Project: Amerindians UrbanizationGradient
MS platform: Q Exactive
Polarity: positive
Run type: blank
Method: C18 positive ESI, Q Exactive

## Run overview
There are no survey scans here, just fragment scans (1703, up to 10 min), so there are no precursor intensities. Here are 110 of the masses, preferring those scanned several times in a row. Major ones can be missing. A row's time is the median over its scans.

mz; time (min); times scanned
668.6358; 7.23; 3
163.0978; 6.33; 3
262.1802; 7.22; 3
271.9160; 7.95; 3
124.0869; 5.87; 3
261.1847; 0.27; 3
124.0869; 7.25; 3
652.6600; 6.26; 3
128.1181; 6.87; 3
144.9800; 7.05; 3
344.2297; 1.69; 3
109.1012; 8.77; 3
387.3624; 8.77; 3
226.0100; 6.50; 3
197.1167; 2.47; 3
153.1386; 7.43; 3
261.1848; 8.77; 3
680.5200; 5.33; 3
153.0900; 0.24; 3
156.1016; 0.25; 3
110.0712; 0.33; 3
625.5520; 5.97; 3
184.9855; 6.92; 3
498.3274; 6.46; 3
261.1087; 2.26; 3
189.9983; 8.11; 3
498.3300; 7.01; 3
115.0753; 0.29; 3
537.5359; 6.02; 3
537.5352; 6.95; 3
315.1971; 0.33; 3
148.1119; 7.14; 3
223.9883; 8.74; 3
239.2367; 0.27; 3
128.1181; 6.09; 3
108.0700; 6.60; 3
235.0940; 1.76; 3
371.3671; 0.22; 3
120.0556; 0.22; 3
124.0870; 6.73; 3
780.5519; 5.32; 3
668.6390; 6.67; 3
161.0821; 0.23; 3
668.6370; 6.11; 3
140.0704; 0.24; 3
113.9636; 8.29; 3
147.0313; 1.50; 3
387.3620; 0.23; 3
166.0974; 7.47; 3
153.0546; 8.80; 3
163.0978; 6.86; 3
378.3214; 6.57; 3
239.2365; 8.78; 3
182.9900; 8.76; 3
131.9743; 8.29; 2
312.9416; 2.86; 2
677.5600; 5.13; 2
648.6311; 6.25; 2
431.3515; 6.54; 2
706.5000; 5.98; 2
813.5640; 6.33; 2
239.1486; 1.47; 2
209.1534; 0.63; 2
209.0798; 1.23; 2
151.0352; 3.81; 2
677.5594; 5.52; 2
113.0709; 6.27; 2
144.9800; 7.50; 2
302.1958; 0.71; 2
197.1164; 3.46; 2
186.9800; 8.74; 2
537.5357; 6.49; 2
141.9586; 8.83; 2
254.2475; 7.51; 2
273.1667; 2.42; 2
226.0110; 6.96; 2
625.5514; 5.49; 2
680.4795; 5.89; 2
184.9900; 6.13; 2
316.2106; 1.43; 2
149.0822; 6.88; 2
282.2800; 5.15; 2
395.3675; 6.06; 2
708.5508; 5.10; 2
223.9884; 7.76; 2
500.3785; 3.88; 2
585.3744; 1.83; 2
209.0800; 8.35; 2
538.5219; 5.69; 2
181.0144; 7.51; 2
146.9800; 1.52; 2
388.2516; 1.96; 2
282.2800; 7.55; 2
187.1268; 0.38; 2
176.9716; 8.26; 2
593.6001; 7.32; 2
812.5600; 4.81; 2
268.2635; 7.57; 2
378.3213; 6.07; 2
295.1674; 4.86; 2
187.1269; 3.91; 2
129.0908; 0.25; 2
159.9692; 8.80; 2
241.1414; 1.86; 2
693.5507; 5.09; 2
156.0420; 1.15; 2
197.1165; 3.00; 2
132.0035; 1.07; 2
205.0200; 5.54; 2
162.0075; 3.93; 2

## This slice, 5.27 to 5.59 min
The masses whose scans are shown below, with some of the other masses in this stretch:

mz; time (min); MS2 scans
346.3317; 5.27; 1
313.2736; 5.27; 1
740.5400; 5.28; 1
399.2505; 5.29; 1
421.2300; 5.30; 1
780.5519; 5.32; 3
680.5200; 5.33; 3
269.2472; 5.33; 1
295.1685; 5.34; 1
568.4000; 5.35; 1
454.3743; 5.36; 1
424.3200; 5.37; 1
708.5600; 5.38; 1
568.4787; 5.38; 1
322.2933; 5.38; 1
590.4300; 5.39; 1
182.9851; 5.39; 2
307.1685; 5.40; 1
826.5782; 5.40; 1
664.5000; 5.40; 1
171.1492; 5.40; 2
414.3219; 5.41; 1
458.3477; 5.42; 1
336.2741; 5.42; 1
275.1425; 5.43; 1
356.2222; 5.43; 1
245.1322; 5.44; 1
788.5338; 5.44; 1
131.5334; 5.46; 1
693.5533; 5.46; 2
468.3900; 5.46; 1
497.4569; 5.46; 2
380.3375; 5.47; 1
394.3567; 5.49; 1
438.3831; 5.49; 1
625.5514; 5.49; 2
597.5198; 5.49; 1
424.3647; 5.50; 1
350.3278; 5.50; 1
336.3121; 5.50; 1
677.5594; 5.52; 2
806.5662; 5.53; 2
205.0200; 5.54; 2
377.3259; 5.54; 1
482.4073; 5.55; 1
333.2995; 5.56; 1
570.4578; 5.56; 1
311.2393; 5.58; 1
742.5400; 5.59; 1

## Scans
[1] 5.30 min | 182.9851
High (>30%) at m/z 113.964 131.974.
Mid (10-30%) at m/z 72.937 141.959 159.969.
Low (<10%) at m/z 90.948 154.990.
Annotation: Reads as inorganic or metal-containing ion. Confidence 0.80.

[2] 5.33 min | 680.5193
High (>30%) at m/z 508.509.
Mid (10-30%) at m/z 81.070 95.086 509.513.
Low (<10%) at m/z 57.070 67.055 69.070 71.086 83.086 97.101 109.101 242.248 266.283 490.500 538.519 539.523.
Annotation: Low-mass fragments fit 109.101 C8H13+, 95.086 C7H11+, 83.086 C6H11+, 81.070 C6H9+, 69.070 C5H9+, 67.055 C5H7+, 57.070 C4H9+. No confident formula. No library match.

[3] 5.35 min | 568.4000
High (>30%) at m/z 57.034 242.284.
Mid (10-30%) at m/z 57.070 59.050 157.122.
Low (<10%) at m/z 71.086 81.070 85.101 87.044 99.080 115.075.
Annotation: Formula candidates: C35H54NO5+, score 0.52. If C35H54NO5+: assigned product ions: 242.284 C16H36N+, 157.122 C9H17O2+, 115.075 C6H11O2+, 99.080 C6H11O+, 87.044 C4H7O2+, 85.101 C6H13+, 81.070 C6H9+, 71.086 C5H11+, 59.050 C3H7O+, 57.070 C4H9+, 57.034 C3H5O+. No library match.

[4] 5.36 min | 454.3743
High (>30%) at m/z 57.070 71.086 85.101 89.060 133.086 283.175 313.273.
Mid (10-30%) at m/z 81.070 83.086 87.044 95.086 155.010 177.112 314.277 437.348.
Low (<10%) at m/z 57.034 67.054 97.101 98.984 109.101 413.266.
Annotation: [M+NH4]+ of C23H48O7; a weak lead is CCCCCCCCCCCOCCOCCOCCOCCOCCOCCO or something close to it. Confidence 0.63. Class: Organooxygen compounds.
Peak formulas, by exact mass: 437.348 C23H49O7+ (loss of NH3); 283.175 C12H27O7+ (loss of C11H25N); 177.112 C8H17O4+; 133.086 C6H13O3+; 109.101 C8H13+; 97.101 C7H13+; 95.086 C7H11+; 89.060 C4H9O2+; 87.044 C4H7O2+; 85.101 C6H13+; 83.086 C6H11+; 81.070 C6H9+; 71.086 C5H11+; 67.054 C5H7+; 57.070 C4H9+; 57.034 C3H5O+

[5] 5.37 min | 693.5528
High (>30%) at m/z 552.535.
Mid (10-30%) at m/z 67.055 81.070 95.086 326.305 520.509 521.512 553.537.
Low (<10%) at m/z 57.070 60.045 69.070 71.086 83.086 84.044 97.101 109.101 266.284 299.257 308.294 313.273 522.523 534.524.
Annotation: Likely formula C37H77N2O7P ([M+H]+, ion C37H78N2O7P+). Confidence 0.93. Class: Organic phosphoric acids and derivatives.
Peak formulas, by exact mass: 552.535 C35H70NO3+ (loss of C2H8NO4P); 534.524 C35H68NO2+; 522.523 C34H68NO2+ (loss of C3H10NO5P); 520.509 C34H66NO2+; 326.305 C20H40NO2+; 313.273 C19H37O3+; 308.294 C20H38NO+; 299.257 C18H35O3+; 266.284 C18H36N+; 109.101 C8H13+; 97.101 C7H13+; 95.086 C7H11+; 84.044 C4H6NO+; 83.086 C6H11+; 81.070 C6H9+; 71.086 C5H11+; 69.070 C5H9+; 67.055 C5H7+; 60.045 C2H6NO+; 57.070 C4H9+

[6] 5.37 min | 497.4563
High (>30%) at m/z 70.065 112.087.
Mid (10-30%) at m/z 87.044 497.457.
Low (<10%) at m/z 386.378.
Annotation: Low-mass fragments fit 87.044 C4H7O2+, 70.065 C4H8N+. Possible markers: 70.065 (proline immonium). No confident formula. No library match.

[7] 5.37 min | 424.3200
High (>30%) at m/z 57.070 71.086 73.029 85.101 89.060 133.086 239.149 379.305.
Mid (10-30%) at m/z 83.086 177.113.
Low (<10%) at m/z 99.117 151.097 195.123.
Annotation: Low-mass fragments fit 99.117 C7H15+, 89.060 C4H9O2+, 85.101 C6H13+, 83.086 C6H11+, 73.029 C3H5O2+, 71.086 C5H11+, 57.070 C4H9+. Possible markers: 89.060 (polyethylene glycol unit). No confident formula. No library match.

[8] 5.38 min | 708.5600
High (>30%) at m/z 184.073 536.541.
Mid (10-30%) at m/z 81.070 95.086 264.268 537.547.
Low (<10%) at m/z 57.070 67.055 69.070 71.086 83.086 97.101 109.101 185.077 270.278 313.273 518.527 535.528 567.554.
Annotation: Low-mass fragments fit 109.101 C8H13+, 97.101 C7H13+, 95.086 C7H11+, 83.086 C6H11+, 81.070 C6H9+, 71.086 C5H11+, 69.070 C5H9+, 67.055 C5H7+, 57.070 C4H9+. No confident formula. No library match.

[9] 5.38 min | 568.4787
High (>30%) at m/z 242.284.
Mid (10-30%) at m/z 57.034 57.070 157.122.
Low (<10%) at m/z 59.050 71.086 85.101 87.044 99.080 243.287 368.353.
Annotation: Ion formula C30H66NO8+; adduct and structure open. Confidence 0.92. Class: Organooxygen compounds. A better scan would help confirm this.
Peak formulas, by exact mass: 242.284 C16H36N+; 157.122 C9H17O2+; 99.080 C6H11O+; 87.044 C4H7O2+; 85.101 C6H13+; 71.086 C5H11+; 59.050 C3H7O+; 57.070 C4H9+; 57.034 C3H5O+

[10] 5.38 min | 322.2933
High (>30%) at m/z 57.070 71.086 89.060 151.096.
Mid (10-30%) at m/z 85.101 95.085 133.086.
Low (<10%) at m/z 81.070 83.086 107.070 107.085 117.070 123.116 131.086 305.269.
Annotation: [M+NH4]+ of C17H36O4; probably 2-[2-(2-undecoxyethoxy)ethoxy]ethanol, CCCCCCCCCCCOCCOCCOCCO or a near isomer. Confidence 0.71. Class: Organooxygen compounds.
Peak formulas, by exact mass: 305.269 C17H37O4+ (loss of NH3); 151.096 C6H15O4+ (loss of C11H25N); 123.116 C9H15+; 107.085 C8H11+; 107.070 C4H11O3+; 95.085 C7H11+; 85.101 C6H13+; 83.086 C6H11+; 81.070 C6H9+; 71.086 C5H11+; 57.070 C4H9+

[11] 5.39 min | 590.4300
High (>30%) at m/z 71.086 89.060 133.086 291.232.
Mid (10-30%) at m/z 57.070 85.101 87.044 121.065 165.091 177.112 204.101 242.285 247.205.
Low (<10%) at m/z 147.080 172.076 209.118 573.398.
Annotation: [M+NH4]+ of C31H56O9; a weak lead is CCCCCCCCCc1ccc(OCCOCCOCCOCCOCCOCCOCCOCCO)cc1 or something close to it. Confidence 0.53. Class: Phenol ethers.
Possible structures for C31H56O9 [M+NH4]+ (probability): CCCCCCCCCc1ccc(OCCOCCOCCOCCOCCOCCOCCOCCO)cc1, p=0.42; CCCCCCC(C)(C)c1ccc(OCCOCCOCCOCCOCCOCCOCCOCCO)cc1, p=0.07; CCC(C)CCC(CC)c1ccc(OCCOCCOCCOCCOCCOCCOCCOCCO)cc1, p=0.03; not listed, p=0.48
Peak formulas, by exact mass: 573.398 C31H57O9+ (loss of NH3); 291.232 C19H31O2+; 247.205 C17H27O+; 242.285 C16H36N+; 209.118 C12H17O3+; 204.101 C12H14NO2+; 172.076 C11H10NO+; 165.091 C10H13O2+; 147.080 C10H11O+; 121.065 C8H9O+; 87.044 C4H7O2+; 85.101 C6H13+; 71.086 C5H11+; 57.070 C4H9+

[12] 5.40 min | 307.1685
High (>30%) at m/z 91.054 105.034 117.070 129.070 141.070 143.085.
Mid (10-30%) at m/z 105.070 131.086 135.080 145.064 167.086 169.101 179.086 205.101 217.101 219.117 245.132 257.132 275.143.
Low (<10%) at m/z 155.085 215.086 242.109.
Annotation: Likely formula C21H22O2 ([M+H]+, ion C21H23O2+). Confidence 0.75.
Peak formulas, by exact mass: 275.143 C20H19O+ (loss of CH4O); 257.132 C20H17+; 245.132 C19H17+ (loss of C2H6O2); 219.117 C17H15+ (loss of C4H8O2); 217.101 C17H13+ (loss of C4H10O2); 205.101 C16H13+ (loss of C5H10O2); 179.086 C14H11+ (loss of C7H12O2); 169.101 C13H13+ (loss of C8H10O2); 167.086 C13H11+ (loss of C8H12O2); 155.085 C12H11+ (loss of C9H12O2); 145.064 C10H9O+ (loss of C11H14O); 143.085 C11H11+ (loss of C10H12O2); 141.070 C11H9+ (loss of C10H14O2); 135.080 C9H11O+ (loss of C12H12O); 131.086 C10H11+ (loss of C11H12O2); 129.070 C10H9+ (loss of C11H14O2); 117.070 C9H9+ (loss of C12H14O2); 105.070 C8H9+; 105.034 C7H5O+; 91.054 C7H7+

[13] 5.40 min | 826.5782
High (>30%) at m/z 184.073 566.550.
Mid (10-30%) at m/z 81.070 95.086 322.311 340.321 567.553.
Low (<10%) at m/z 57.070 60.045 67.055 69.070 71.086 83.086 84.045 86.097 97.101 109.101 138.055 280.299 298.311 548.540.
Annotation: Likely formula C42H84NO12P ([M+H]+, ion C42H85NO12P+). Confidence 0.96. Class: Sphingolipids.
Peak formulas, by exact mass: 566.550 C36H72NO3+; 548.540 C36H70NO2+; 340.321 C21H42NO2+; 322.311 C21H40NO+; 298.311 C19H40NO+; 280.299 C19H38N+; 184.073 C5H15NO4P+; 138.055 C7H8NO2+; 109.101 C8H13+; 97.101 C7H13+; 95.086 C7H11+; 86.097 C5H12N+; 84.045 C4H6NO+; 83.086 C6H11+; 81.070 C6H9+; 71.086 C5H11+; 69.070 C5H9+; 67.055 C5H7+; 60.045 C2H6NO+; 57.070 C4H9+

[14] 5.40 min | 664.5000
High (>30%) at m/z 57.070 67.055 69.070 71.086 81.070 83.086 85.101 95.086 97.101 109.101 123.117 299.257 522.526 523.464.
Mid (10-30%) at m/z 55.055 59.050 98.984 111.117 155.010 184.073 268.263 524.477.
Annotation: Low-mass fragments fit 123.117 C9H15+, 111.117 C8H15+, 109.101 C8H13+, 97.101 C7H13+, 95.086 C7H11+, 85.101 C6H13+, 83.086 C6H11+, 81.070 C6H9+, 71.086 C5H11+, 69.070 C5H9+, 67.055 C5H7+, 59.050 C3H7O+, 57.070 C4H9+, 55.055 C4H7+. No confident formula. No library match.

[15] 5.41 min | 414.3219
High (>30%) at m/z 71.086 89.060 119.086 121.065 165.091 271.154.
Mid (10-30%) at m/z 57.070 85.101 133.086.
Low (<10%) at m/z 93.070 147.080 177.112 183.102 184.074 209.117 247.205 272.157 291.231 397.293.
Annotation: [M+NH4]+ of C23H40O5; a weak lead is nonoxynol 4, CCCCCCCCCc1ccc(OCCOCCOCCOCCO)cc1 or something close to it. Confidence 0.51.
Peak formulas, by exact mass: 397.293 C23H41O5+ (loss of NH3); 271.154 C14H23O5+ (loss of C9H21N); 209.117 C12H17O3+; 183.102 C10H15O3+; 165.091 C10H13O2+; 147.080 C10H11O+; 121.065 C8H9O+; 119.086 C9H11+; 93.070 C7H9+; 85.101 C6H13+; 71.086 C5H11+; 57.070 C4H9+

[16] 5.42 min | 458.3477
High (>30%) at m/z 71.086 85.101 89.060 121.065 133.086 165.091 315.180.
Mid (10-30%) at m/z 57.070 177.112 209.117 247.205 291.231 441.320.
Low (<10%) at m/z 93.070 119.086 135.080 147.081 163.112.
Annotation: Likely formula C25H44O6 ([M+NH4]+, ion C25H48NO6+). Confidence 0.98. Class: Benzene and substituted derivatives.
Possible structures for C25H44O6 [M+NH4]+ (probability): CCCCCCC(C)(C)c1ccc(OCCOCCOCCOCCOCCO)cc1, p=0.28; CCCCCCCCCc1ccc(OCCOCCOCCOCCOCCO)cc1, p=0.14; not listed, p=0.58
Peak formulas, by exact mass: 441.320 C25H45O6+ (loss of NH3); 315.180 C16H27O6+ (loss of C9H21N); 247.205 C17H27O+; 209.117 C12H17O3+; 165.091 C10H13O2+; 163.112 C11H15O+; 147.081 C10H11O+; 135.080 C9H11O+; 121.065 C8H9O+; 119.086 C9H11+; 93.070 C7H9+; 85.101 C6H13+; 71.086 C5H11+; 57.070 C4H9+

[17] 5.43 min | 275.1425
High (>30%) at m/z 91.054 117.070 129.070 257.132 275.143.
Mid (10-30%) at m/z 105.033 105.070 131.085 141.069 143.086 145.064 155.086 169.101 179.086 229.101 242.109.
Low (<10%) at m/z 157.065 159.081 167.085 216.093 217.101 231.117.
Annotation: Likely formula C20H18O ([M+H]+, ion C20H19O+). Confidence 0.75.
Peak formulas, by exact mass: 275.143 C20H19O+ (precursor); 257.132 C20H17+ (loss of H2O); 242.109 C19H14+•; 231.117 C18H15+ (loss of C2H4O); 229.101 C18H13+ (loss of C2H6O); 217.101 C17H13+ (loss of C3H6O); 179.086 C14H11+ (loss of C6H8O); 169.101 C13H13+ (loss of C7H6O); 167.085 C13H11+ (loss of C7H8O); 159.081 C11H11O+ (loss of C9H8); 157.065 C11H9O+ (loss of C9H10); 155.086 C12H11+ (loss of C8H8O); 145.064 C10H9O+ (loss of C10H10); 143.086 C11H11+ (loss of C9H8O); 141.069 C11H9+ (loss of C9H10O); 131.085 C10H11+ (loss of C10H8O); 129.070 C10H9+ (loss of C10H10O); 117.070 C9H9+ (loss of C11H10O); 105.070 C8H9+ (loss of C12H10O); 105.033 C7H5O+ (loss of C13H14); 91.054 C7H7+ (loss of C13H12O)

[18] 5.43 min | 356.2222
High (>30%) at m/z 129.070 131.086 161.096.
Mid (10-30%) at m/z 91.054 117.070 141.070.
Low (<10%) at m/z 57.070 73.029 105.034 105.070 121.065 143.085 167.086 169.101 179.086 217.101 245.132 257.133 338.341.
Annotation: Likely formula C22H26O3 ([M+NH4]+, ion C22H30NO3+). Confidence 0.96.
Peak formulas, by exact mass: 257.133 C20H17+; 245.132 C19H17+; 179.086 C14H11+ (loss of C8H19NO3); 169.101 C13H13+ (loss of C9H17NO3); 167.086 C13H11+ (loss of C9H19NO3); 161.096 C11H13O+ (loss of C11H17NO2); 143.085 C11H11+; 141.070 C11H9+; 131.086 C10H11+; 129.070 C10H9+; 121.065 C8H9O+; 117.070 C9H9+; 105.070 C8H9+; 105.034 C7H5O+; 91.054 C7H7+; 73.029 C3H5O2+; 57.070 C4H9+

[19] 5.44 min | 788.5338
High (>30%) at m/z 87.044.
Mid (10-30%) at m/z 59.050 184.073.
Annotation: Low-mass fragments fit 87.044 C4H7O2+, 59.050 C3H7O+. No confident formula. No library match.

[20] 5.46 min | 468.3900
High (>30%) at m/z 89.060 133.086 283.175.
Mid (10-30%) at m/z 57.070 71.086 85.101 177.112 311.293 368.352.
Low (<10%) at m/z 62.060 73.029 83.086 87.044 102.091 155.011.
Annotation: Likely formula C24H50O7 ([M+NH4]+, ion C24H54NO7+). Confidence 0.80. Class: Organooxygen compounds.
Possible structures for C24H50O7 [M+NH4]+ (probability): Hexaethylene glycol monododecyl ether, CCCCCCCCCCCCOCCOCCOCCOCCOCCOCCO, p=0.38; CCCCCCCCCCC(C)OCCOCCOCCOCCOCCOCCO (in silico), p=0.05; not listed, p=0.57
Peak formulas, by exact mass: 368.352 C23H46NO2+; 283.175 C12H27O7+ (loss of C12H27N); 87.044 C4H7O2+; 85.101 C6H13+; 83.086 C6H11+; 73.029 C3H5O2+; 71.086 C5H11+; 57.070 C4H9+

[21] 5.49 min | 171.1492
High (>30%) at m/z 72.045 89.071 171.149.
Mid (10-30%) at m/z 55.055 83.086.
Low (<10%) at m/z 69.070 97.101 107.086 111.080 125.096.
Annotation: Likely formula C9H18N2O ([M+H]+, ion C9H19N2O+). Confidence 0.90.
Possible structures for C9H18N2O [M+H]+ (probability): 3-Cyclohexyl-1,1-dimethylurea, CN(C)C(=O)NC1CCCCC1, p=0.24; not listed, p=0.76
Peak formulas, by exact mass: 171.149 C9H19N2O+ (precursor); 125.096 C8H13O+ (loss of CH6N2); 111.080 C7H11O+ (loss of C2H8N2); 107.086 C8H11+; 97.101 C7H13+ (loss of C2H6N2O); 89.071 C3H9N2O+ (loss of C6H10); 83.086 C6H11+ (loss of C3H8N2O); 72.045 C3H6NO+ (loss of C6H13N); 69.070 C5H9+ (loss of C4H10N2O); 55.055 C4H7+ (loss of C5H12N2O)

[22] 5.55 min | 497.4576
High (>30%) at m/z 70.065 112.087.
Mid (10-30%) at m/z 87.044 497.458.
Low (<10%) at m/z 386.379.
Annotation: Low-mass fragments fit 87.044 C4H7O2+, 70.065 C4H8N+. Possible markers: 70.065 (proline immonium). Formula candidates: C32H57N4+, score 0.09. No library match.

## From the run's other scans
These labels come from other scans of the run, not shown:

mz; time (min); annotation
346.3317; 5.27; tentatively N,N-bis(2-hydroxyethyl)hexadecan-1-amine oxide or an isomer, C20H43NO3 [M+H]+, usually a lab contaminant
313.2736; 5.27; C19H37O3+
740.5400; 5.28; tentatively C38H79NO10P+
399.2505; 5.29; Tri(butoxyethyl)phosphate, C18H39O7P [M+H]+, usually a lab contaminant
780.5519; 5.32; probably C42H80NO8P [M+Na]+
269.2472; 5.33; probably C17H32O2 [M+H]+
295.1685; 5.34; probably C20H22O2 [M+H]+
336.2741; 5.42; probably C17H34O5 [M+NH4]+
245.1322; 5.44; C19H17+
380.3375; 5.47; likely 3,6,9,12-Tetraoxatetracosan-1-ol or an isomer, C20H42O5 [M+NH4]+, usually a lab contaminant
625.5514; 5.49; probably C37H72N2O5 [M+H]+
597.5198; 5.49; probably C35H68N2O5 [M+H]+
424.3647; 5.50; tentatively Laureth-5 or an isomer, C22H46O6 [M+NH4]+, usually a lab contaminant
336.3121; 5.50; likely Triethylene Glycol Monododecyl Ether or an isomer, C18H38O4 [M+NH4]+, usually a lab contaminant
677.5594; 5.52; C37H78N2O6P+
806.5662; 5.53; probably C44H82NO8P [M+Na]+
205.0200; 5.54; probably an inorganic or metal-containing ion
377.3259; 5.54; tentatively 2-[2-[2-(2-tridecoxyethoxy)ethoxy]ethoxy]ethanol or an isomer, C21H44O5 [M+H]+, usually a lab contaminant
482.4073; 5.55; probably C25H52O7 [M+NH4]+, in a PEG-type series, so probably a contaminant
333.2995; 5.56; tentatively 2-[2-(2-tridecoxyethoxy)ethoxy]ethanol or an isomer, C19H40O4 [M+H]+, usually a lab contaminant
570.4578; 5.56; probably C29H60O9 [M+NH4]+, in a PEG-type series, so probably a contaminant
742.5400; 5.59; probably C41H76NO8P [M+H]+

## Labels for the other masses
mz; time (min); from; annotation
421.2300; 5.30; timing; probably [M+Na]+ of the molecule that gives 399.2505 (Tri(butoxyethyl)phosphate), usually a lab contaminant
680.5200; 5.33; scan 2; unknown
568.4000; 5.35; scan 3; unknown
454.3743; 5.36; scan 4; tentatively CCCCCCCCCCCOCCOCCOCCOCCOCCOCCO or an isomer, C23H48O7 [M+NH4]+, usually a lab contaminant
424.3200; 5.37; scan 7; unknown
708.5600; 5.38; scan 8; unknown
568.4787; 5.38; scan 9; probably C30H66NO8+
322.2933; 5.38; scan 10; likely 2-[2-(2-undecoxyethoxy)ethoxy]ethanol or an isomer, C17H36O4 [M+NH4]+, usually a lab contaminant
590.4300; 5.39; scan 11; tentatively CCCCCCCCCc1ccc(OCCOCCOCCOCCOCCOCCOCCOCCO)cc1 or an isomer, C31H56O9 [M+NH4]+, usually a lab contaminant
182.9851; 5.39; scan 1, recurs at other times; probably an inorganic or metal-containing ion (perhaps background, or a peak's tail)
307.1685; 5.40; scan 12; probably C21H22O2 [M+H]+
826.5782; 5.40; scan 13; probably C42H84NO12P [M+H]+
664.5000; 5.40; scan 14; unknown
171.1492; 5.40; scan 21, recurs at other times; probably C9H18N2O [M+H]+ (perhaps background, or a peak's tail)
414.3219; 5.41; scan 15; tentatively nonoxynol 4 or an isomer, C23H40O5 [M+NH4]+, usually a lab contaminant
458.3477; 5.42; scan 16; probably C25H44O6 [M+NH4]+
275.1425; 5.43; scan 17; probably C20H18O [M+H]+
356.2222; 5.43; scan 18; probably C22H26O3 [M+NH4]+
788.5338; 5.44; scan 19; unknown
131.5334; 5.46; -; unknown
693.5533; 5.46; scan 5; probably C37H77N2O7P [M+H]+
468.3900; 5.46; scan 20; probably C24H50O7 [M+NH4]+
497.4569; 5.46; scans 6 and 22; unknown
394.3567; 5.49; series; likely a PEG-type polymer or detergent, one of a series with steps of C2H4O
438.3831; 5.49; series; likely a PEG-type polymer or detergent, one of a series with steps of C2H4O
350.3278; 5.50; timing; probably [M+NH4]+ of the molecule that gives 333.2995 (tentatively 2-[2-(2-tridecoxyethoxy)ethoxy]ethanol or an isomer), usually a lab contaminant
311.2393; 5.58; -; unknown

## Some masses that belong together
- At 5.29 min, 2 masses probably come from one molecule, Tri(butoxyethyl)phosphate (C18H39O7P), usually a lab contaminant: 399.2505 [M+H]+ and 421.2300 [M+Na]+.
- At 5.56 min, 2 masses probably come from one molecule, tentatively 2-[2-(2-tridecoxyethoxy)ethoxy]ethanol or an isomer (C19H40O4), usually a lab contaminant: 333.2995 [M+H]+ and 350.3278 [M+NH4]+.